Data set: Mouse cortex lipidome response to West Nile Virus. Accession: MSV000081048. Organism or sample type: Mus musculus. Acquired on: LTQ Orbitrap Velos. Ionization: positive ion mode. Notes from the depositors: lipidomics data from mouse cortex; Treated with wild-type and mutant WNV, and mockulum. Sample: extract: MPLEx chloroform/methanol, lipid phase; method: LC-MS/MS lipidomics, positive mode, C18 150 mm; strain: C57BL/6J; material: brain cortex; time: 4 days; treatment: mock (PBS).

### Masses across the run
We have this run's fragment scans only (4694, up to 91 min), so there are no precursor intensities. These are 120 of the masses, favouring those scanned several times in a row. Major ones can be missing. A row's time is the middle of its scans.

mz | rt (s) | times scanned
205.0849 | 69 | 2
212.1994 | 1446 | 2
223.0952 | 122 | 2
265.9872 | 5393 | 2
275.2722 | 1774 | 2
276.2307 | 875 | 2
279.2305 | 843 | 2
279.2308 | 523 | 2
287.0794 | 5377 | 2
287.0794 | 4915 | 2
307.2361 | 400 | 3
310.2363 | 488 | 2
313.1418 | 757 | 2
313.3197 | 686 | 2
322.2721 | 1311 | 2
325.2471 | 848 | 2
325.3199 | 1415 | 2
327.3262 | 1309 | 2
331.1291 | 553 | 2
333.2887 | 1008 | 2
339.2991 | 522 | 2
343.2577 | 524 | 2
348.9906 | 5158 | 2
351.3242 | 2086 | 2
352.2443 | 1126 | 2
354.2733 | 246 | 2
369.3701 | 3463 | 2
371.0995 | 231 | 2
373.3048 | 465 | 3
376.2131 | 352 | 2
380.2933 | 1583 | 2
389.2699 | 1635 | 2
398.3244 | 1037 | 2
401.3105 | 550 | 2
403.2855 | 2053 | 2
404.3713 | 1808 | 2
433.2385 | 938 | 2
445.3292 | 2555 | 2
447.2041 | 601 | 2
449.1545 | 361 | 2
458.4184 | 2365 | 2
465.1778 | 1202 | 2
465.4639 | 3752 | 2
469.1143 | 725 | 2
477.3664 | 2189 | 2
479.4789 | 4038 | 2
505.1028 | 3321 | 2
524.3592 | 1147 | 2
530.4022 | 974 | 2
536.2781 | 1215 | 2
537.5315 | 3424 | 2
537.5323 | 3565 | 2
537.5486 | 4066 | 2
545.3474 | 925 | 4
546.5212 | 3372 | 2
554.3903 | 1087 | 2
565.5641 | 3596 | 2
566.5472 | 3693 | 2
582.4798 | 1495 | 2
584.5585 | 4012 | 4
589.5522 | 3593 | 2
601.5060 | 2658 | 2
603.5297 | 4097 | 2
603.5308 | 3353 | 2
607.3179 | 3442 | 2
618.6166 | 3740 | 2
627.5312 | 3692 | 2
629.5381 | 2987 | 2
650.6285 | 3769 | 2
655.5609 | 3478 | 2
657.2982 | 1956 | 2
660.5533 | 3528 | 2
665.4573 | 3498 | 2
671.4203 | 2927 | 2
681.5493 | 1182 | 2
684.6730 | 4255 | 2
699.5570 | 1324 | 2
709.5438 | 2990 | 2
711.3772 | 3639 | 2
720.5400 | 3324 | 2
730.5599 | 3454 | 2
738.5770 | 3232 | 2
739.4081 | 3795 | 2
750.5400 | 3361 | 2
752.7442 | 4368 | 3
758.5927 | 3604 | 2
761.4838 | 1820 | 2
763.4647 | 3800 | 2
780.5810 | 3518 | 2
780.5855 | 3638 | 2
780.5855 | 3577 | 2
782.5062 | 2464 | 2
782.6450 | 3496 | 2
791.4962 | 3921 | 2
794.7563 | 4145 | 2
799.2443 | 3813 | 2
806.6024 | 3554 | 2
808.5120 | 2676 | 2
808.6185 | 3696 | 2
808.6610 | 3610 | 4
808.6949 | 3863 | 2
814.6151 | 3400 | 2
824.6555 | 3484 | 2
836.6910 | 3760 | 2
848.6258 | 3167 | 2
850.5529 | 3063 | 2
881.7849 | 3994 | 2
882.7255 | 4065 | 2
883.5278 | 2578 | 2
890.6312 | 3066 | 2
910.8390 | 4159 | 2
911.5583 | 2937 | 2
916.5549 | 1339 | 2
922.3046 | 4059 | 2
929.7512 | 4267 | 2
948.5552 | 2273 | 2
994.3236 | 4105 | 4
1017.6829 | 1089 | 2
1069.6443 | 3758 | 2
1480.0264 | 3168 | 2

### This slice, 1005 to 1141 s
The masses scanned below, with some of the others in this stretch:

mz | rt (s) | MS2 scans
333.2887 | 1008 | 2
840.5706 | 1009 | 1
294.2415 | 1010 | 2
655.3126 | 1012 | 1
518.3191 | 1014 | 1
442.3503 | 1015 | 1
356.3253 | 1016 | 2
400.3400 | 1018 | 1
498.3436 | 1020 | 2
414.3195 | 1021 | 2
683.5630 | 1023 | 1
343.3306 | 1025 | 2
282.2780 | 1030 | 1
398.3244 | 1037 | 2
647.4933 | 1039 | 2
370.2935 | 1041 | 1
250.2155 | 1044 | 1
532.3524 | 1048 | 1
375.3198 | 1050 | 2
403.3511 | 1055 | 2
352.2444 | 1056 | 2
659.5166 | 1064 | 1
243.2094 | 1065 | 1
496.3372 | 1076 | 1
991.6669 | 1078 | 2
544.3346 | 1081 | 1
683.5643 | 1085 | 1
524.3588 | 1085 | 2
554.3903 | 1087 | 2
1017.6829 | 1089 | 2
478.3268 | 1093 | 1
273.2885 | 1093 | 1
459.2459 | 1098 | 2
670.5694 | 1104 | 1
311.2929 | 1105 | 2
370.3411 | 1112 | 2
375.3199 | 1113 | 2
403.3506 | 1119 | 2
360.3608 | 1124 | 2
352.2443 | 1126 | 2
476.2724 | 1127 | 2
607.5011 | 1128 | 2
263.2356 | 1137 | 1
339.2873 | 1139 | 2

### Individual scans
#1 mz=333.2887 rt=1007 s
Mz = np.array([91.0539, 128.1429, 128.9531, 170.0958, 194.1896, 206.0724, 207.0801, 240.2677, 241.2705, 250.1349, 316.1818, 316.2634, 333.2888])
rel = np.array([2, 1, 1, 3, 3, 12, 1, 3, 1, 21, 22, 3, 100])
Precursor loses NH3 to 316.2634. Low-mass fragments fit 128.1429 C8H18N+, 91.0539 C7H7+.

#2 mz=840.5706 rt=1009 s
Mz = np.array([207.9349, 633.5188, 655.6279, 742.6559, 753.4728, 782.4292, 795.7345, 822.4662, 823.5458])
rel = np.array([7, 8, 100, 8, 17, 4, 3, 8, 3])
Tentative composition C46H83NO10P+. A better scan would help confirm this.

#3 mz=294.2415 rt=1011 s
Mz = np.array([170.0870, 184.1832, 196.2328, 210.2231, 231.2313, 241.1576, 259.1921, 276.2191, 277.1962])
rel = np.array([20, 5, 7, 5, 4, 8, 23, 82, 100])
Composition C18H32NO2+; not identified further. A better scan would help confirm this. Much of the strong signal is not assigned to this ion.

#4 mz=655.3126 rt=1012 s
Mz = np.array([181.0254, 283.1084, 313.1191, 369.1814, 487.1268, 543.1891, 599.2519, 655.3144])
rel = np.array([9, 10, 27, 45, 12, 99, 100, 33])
Precursor loses C4H8 to 599.2519. Formula candidates: C40H44N2NaO5+, score 0.20.

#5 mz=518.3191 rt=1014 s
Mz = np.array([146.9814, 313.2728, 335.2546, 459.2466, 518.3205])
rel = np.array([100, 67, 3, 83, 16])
Tentatively the lipid LPC 16:0 (C24H50NO7P, [M+Na]+). (p = 0.64).
Peaks:
  518.3205: C24H50NNaO7P+ precursor
  459.2466: C21H41NaO7P+ loss of C3H9N
  313.2728: C19H37O3+
  146.9814: C2H5NaO4P+

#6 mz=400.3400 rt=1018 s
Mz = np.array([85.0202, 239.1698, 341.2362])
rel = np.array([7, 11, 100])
Tentative composition C23H46NO4+. A better scan would help confirm this. Much of the strong signal is not assigned to this ion.

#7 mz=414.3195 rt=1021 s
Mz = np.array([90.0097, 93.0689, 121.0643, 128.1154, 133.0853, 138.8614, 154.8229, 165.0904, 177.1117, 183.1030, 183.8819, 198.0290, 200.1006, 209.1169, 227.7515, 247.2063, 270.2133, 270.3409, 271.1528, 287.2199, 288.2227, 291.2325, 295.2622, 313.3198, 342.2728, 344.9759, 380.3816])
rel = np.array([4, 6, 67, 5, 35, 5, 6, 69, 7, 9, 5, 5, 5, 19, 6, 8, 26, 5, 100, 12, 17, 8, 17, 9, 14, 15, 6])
Likely formula C23H40O5 ([M+NH4]+, ion C23H44NO5+). (p = 0.95).
Peaks:
  295.2622: C19H35O2+ loss of C4H9NO3
  287.2199: C16H31O4+ loss of C7H13NO
  271.1528: C14H23O5+ loss of C9H21N
  209.1169: C12H17O3+
  165.0904: C10H13O2+
  121.0643: C8H9O+
  93.0689: C7H9+
Possible structures for C23H40O5 [M+NH4]+ (probability):
  18% CCCCCCC(C)(C)c1ccc(OCCOCCOCCOCCO)cc1
  82% something else

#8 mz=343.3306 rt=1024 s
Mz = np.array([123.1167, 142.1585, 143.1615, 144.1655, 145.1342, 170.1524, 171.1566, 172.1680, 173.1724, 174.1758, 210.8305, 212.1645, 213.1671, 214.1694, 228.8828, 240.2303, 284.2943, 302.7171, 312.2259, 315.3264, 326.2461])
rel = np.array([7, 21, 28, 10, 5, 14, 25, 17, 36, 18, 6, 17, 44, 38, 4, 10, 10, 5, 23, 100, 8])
Low-mass fragments fit 142.1585 C9H20N+, 123.1167 C9H15+.

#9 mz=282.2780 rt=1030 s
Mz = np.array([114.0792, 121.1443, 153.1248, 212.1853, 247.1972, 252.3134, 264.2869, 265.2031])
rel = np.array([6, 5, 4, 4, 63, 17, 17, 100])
Tentative composition C18H36NO+. Much of the strong signal is not assigned to this ion.

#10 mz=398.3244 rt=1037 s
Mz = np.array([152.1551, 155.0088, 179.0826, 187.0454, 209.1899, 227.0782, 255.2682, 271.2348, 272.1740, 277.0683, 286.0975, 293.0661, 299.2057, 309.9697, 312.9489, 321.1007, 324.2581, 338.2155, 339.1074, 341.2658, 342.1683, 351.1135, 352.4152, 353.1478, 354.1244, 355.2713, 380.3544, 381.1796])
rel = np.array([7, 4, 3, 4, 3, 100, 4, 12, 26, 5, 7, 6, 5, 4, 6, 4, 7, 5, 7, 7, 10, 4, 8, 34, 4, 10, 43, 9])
Tentative composition C23H44NO4+. A better scan would help confirm this. Much of the strong signal is not assigned to this ion.

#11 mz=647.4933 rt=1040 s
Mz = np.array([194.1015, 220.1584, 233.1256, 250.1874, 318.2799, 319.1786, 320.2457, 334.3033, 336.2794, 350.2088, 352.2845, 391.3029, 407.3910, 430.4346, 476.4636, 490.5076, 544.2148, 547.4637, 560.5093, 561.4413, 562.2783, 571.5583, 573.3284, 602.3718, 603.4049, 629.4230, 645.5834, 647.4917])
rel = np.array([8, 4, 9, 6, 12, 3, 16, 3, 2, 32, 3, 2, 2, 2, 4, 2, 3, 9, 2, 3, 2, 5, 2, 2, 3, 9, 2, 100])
Likely formula C36H68N2O6 ([M+Na]+, ion C36H68N2NaO6+). A better scan would help confirm this. (p = 0.72).
Peaks:
  647.4917: C36H68N2NaO6+ precursor
  391.3029: C21H43O6+
  352.2845: C21H38NO3+
  233.1256: C11H18N2NaO2+
  194.1015: C7H16NO5+

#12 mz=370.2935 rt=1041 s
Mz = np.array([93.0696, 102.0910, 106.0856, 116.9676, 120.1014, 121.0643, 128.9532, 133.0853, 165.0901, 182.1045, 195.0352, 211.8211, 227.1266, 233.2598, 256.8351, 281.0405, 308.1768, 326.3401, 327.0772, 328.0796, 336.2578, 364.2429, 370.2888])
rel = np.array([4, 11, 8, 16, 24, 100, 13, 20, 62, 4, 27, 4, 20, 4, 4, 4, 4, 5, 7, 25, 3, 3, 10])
Composition C21H40NO4+; not identified further. (p = 0.98).
Peaks:
  227.1266: C12H19O4+ loss of C9H21N
  165.0901: C10H13O2+
  121.0643: C8H9O+
  93.0696: C7H9+

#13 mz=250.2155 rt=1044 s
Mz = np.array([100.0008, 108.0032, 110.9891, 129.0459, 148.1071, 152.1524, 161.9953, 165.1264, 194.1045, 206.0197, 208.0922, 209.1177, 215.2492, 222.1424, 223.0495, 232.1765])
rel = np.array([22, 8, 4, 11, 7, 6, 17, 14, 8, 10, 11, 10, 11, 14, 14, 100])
Tentative composition C16H28NO+. A better scan would help confirm this. Much of the strong signal is not assigned to this ion.

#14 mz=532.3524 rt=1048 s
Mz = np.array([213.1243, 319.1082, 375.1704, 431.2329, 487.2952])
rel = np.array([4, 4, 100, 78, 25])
Precursor loses C2H7N to 487.2952. Formula candidates: C31H51NO4P+, score 0.37.

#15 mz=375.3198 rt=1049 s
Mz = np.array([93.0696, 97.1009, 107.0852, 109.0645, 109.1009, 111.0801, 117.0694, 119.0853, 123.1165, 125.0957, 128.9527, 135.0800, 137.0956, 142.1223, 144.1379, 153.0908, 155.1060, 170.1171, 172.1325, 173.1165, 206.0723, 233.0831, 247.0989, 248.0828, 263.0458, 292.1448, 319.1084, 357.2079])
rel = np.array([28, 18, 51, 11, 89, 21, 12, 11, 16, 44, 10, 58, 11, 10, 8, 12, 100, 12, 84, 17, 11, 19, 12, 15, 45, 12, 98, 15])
Low-mass fragments fit 170.1171 C9H16NO2+, 155.1060 C9H15O2+, 153.0908 C9H13O2+, 144.1379 C8H18NO+, 142.1223 C8H16NO+, 137.0956 C9H13O+, 135.0800 C9H11O+, 125.0957 C8H13O+, 123.1165 C9H15+, 119.0853 C9H11+, 117.0694 C9H9+, 111.0801 C7H11O+, 109.1009 C8H13+, 109.0645 C7H9O+, 107.0852 C8H11+, 97.1009 C7H13+, 93.0696 C7H9+.

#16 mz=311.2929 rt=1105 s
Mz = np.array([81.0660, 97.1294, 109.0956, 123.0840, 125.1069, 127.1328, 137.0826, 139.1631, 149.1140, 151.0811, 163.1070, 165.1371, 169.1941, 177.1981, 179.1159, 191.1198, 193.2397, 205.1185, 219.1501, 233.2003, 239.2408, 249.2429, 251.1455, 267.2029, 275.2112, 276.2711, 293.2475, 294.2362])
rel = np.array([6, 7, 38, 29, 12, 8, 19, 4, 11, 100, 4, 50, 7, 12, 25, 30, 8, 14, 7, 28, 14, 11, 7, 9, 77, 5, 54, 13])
Tentative composition C20H39O2+. Much of the strong signal is not assigned to this ion.

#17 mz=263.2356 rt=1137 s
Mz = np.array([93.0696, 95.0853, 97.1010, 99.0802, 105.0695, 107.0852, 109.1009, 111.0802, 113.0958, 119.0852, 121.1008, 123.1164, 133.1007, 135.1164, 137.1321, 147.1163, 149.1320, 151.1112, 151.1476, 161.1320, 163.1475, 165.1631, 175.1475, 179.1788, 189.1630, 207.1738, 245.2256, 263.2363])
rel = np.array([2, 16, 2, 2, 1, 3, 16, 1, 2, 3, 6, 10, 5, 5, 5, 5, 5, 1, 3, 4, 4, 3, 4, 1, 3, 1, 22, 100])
Composition C18H31O+; not identified further. (p = 1.00). Class: Fatty Acyls.
Peaks:
  263.2363: C18H31O+ precursor
  245.2256: C18H29+ loss of H2O
  207.1738: C14H23O+ loss of C4H8
  189.1630: C14H21+ loss of C4H10O
  179.1788: C13H23+ loss of C5H8O
  175.1475: C13H19+ loss of C5H12O
  165.1631: C12H21+ loss of C6H10O
  163.1475: C12H19+ loss of C6H12O
  161.1320: C12H17+ loss of C6H14O
  151.1476: C11H19+ loss of C7H12O
  151.1112: C10H15O+ loss of C8H16
  149.1320: C11H17+ loss of C7H14O
  147.1163: C11H15+ loss of C7H16O
  137.1321: C10H17+ loss of C8H14O
  135.1164: C10H15+ loss of C8H16O
  133.1007: C10H13+ loss of C8H18O
  123.1164: C9H15+ loss of C9H16O
  121.1008: C9H13+ loss of C9H18O
  119.0852: C9H11+ loss of C9H20O
  113.0958: C7H13O+ loss of C11H18
  111.0802: C7H11O+ loss of C11H20
  109.1009: C8H13+ loss of C10H18O
  107.0852: C8H11+ loss of C10H20O
  105.0695: C8H9+ loss of C10H22O
  99.0802: C6H11O+ loss of C12H20
  97.1010: C7H13+ loss of C11H18O
  95.0853: C7H11+ loss of C11H20O
  93.0696: C7H9+ loss of C11H22O

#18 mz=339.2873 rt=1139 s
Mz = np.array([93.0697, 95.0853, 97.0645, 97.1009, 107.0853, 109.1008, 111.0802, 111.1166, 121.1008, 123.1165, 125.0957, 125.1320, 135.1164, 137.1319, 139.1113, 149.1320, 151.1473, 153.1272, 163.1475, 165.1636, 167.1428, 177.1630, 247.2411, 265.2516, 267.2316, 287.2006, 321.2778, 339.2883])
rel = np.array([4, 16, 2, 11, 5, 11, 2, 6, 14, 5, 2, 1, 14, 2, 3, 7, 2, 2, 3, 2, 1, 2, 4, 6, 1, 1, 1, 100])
Composition C21H39O3+; not identified further. (p = 1.00).
Peaks:
  339.2883: C21H39O3+ precursor
  321.2778: C21H37O2+ loss of H2O
  267.2316: C17H31O2+ loss of C4H8O
  265.2516: C18H33O+ loss of C3H6O2
  247.2411: C18H31+ loss of C3H8O3
  177.1630: C13H21+ loss of C8H18O3
  167.1428: C11H19O+ loss of C10H20O2
  165.1636: C12H21+ loss of C9H18O3
  163.1475: C12H19+ loss of C9H20O3
  153.1272: C10H17O+ loss of C11H22O2
  151.1473: C11H19+ loss of C10H20O3
  149.1320: C11H17+ loss of C10H22O3
  139.1113: C9H15O+
  137.1319: C10H17+
  135.1164: C10H15+
  125.1320: C9H17+
  125.0957: C8H13O+
  123.1165: C9H15+
  121.1008: C9H13+
  111.1166: C8H15+
  111.0802: C7H11O+
  109.1008: C8H13+
  107.0853: C8H11+
  97.1009: C7H13+
  97.0645: C6H9O+
  95.0853: C7H11+
  93.0697: C7H9+

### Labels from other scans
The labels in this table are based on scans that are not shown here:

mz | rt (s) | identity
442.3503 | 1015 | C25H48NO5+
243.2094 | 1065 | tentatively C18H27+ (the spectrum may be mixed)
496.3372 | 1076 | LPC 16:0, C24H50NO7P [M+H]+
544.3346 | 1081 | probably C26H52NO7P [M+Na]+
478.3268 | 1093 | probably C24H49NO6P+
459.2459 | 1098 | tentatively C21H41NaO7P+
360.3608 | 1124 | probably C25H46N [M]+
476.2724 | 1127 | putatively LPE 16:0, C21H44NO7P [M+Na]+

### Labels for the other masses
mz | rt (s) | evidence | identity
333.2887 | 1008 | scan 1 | unassigned
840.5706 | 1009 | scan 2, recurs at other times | tentatively C46H83NO10P+ (perhaps background, or a peak's tail)
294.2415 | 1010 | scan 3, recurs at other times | probably C18H32NO2+ (the spectrum may be mixed) (perhaps background, or a peak's tail)
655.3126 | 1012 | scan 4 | unassigned
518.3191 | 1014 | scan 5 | tentatively LPC 16:0, C24H50NO7P [M+Na]+
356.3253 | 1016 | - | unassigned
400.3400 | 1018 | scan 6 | tentatively C23H46NO4+ (the spectrum may be mixed)
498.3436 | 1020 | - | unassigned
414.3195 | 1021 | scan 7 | probably C23H40O5 [M+NH4]+
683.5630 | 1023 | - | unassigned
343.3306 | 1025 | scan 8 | unassigned
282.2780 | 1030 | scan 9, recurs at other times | tentatively C18H36NO+ (the spectrum may be mixed) (perhaps background, or a peak's tail)
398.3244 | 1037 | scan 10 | tentatively C23H44NO4+ (the spectrum may be mixed)
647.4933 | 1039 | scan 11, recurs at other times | probably C36H68N2O6 [M+Na]+ (perhaps background, or a peak's tail)
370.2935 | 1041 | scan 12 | C21H40NO4+
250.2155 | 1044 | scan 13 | tentatively C16H28NO+ (the spectrum may be mixed)
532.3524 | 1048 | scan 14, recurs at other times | unassigned (perhaps background, or a peak's tail)
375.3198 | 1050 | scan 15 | unassigned
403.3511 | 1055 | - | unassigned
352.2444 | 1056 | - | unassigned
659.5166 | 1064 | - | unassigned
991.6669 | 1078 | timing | probably [2M+H]+ of the molecule that gives 496.3372 (LPC 16:0)
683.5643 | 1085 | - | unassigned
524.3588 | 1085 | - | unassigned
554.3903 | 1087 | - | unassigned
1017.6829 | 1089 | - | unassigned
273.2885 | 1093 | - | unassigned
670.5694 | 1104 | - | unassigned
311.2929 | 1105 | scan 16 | tentatively C20H39O2+ (the spectrum may be mixed)
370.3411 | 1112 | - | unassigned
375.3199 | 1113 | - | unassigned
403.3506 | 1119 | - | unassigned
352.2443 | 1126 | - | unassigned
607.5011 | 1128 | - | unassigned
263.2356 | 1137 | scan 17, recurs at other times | C18H31O+ (perhaps background, or a peak's tail)
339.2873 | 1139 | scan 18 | C21H39O3+

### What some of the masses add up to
- At 1076 s, 2 masses probably come from one molecule, LPC 16:0 (C24H50NO7P): 496.3372 [M+H]+ and 991.6669 [2M+H]+.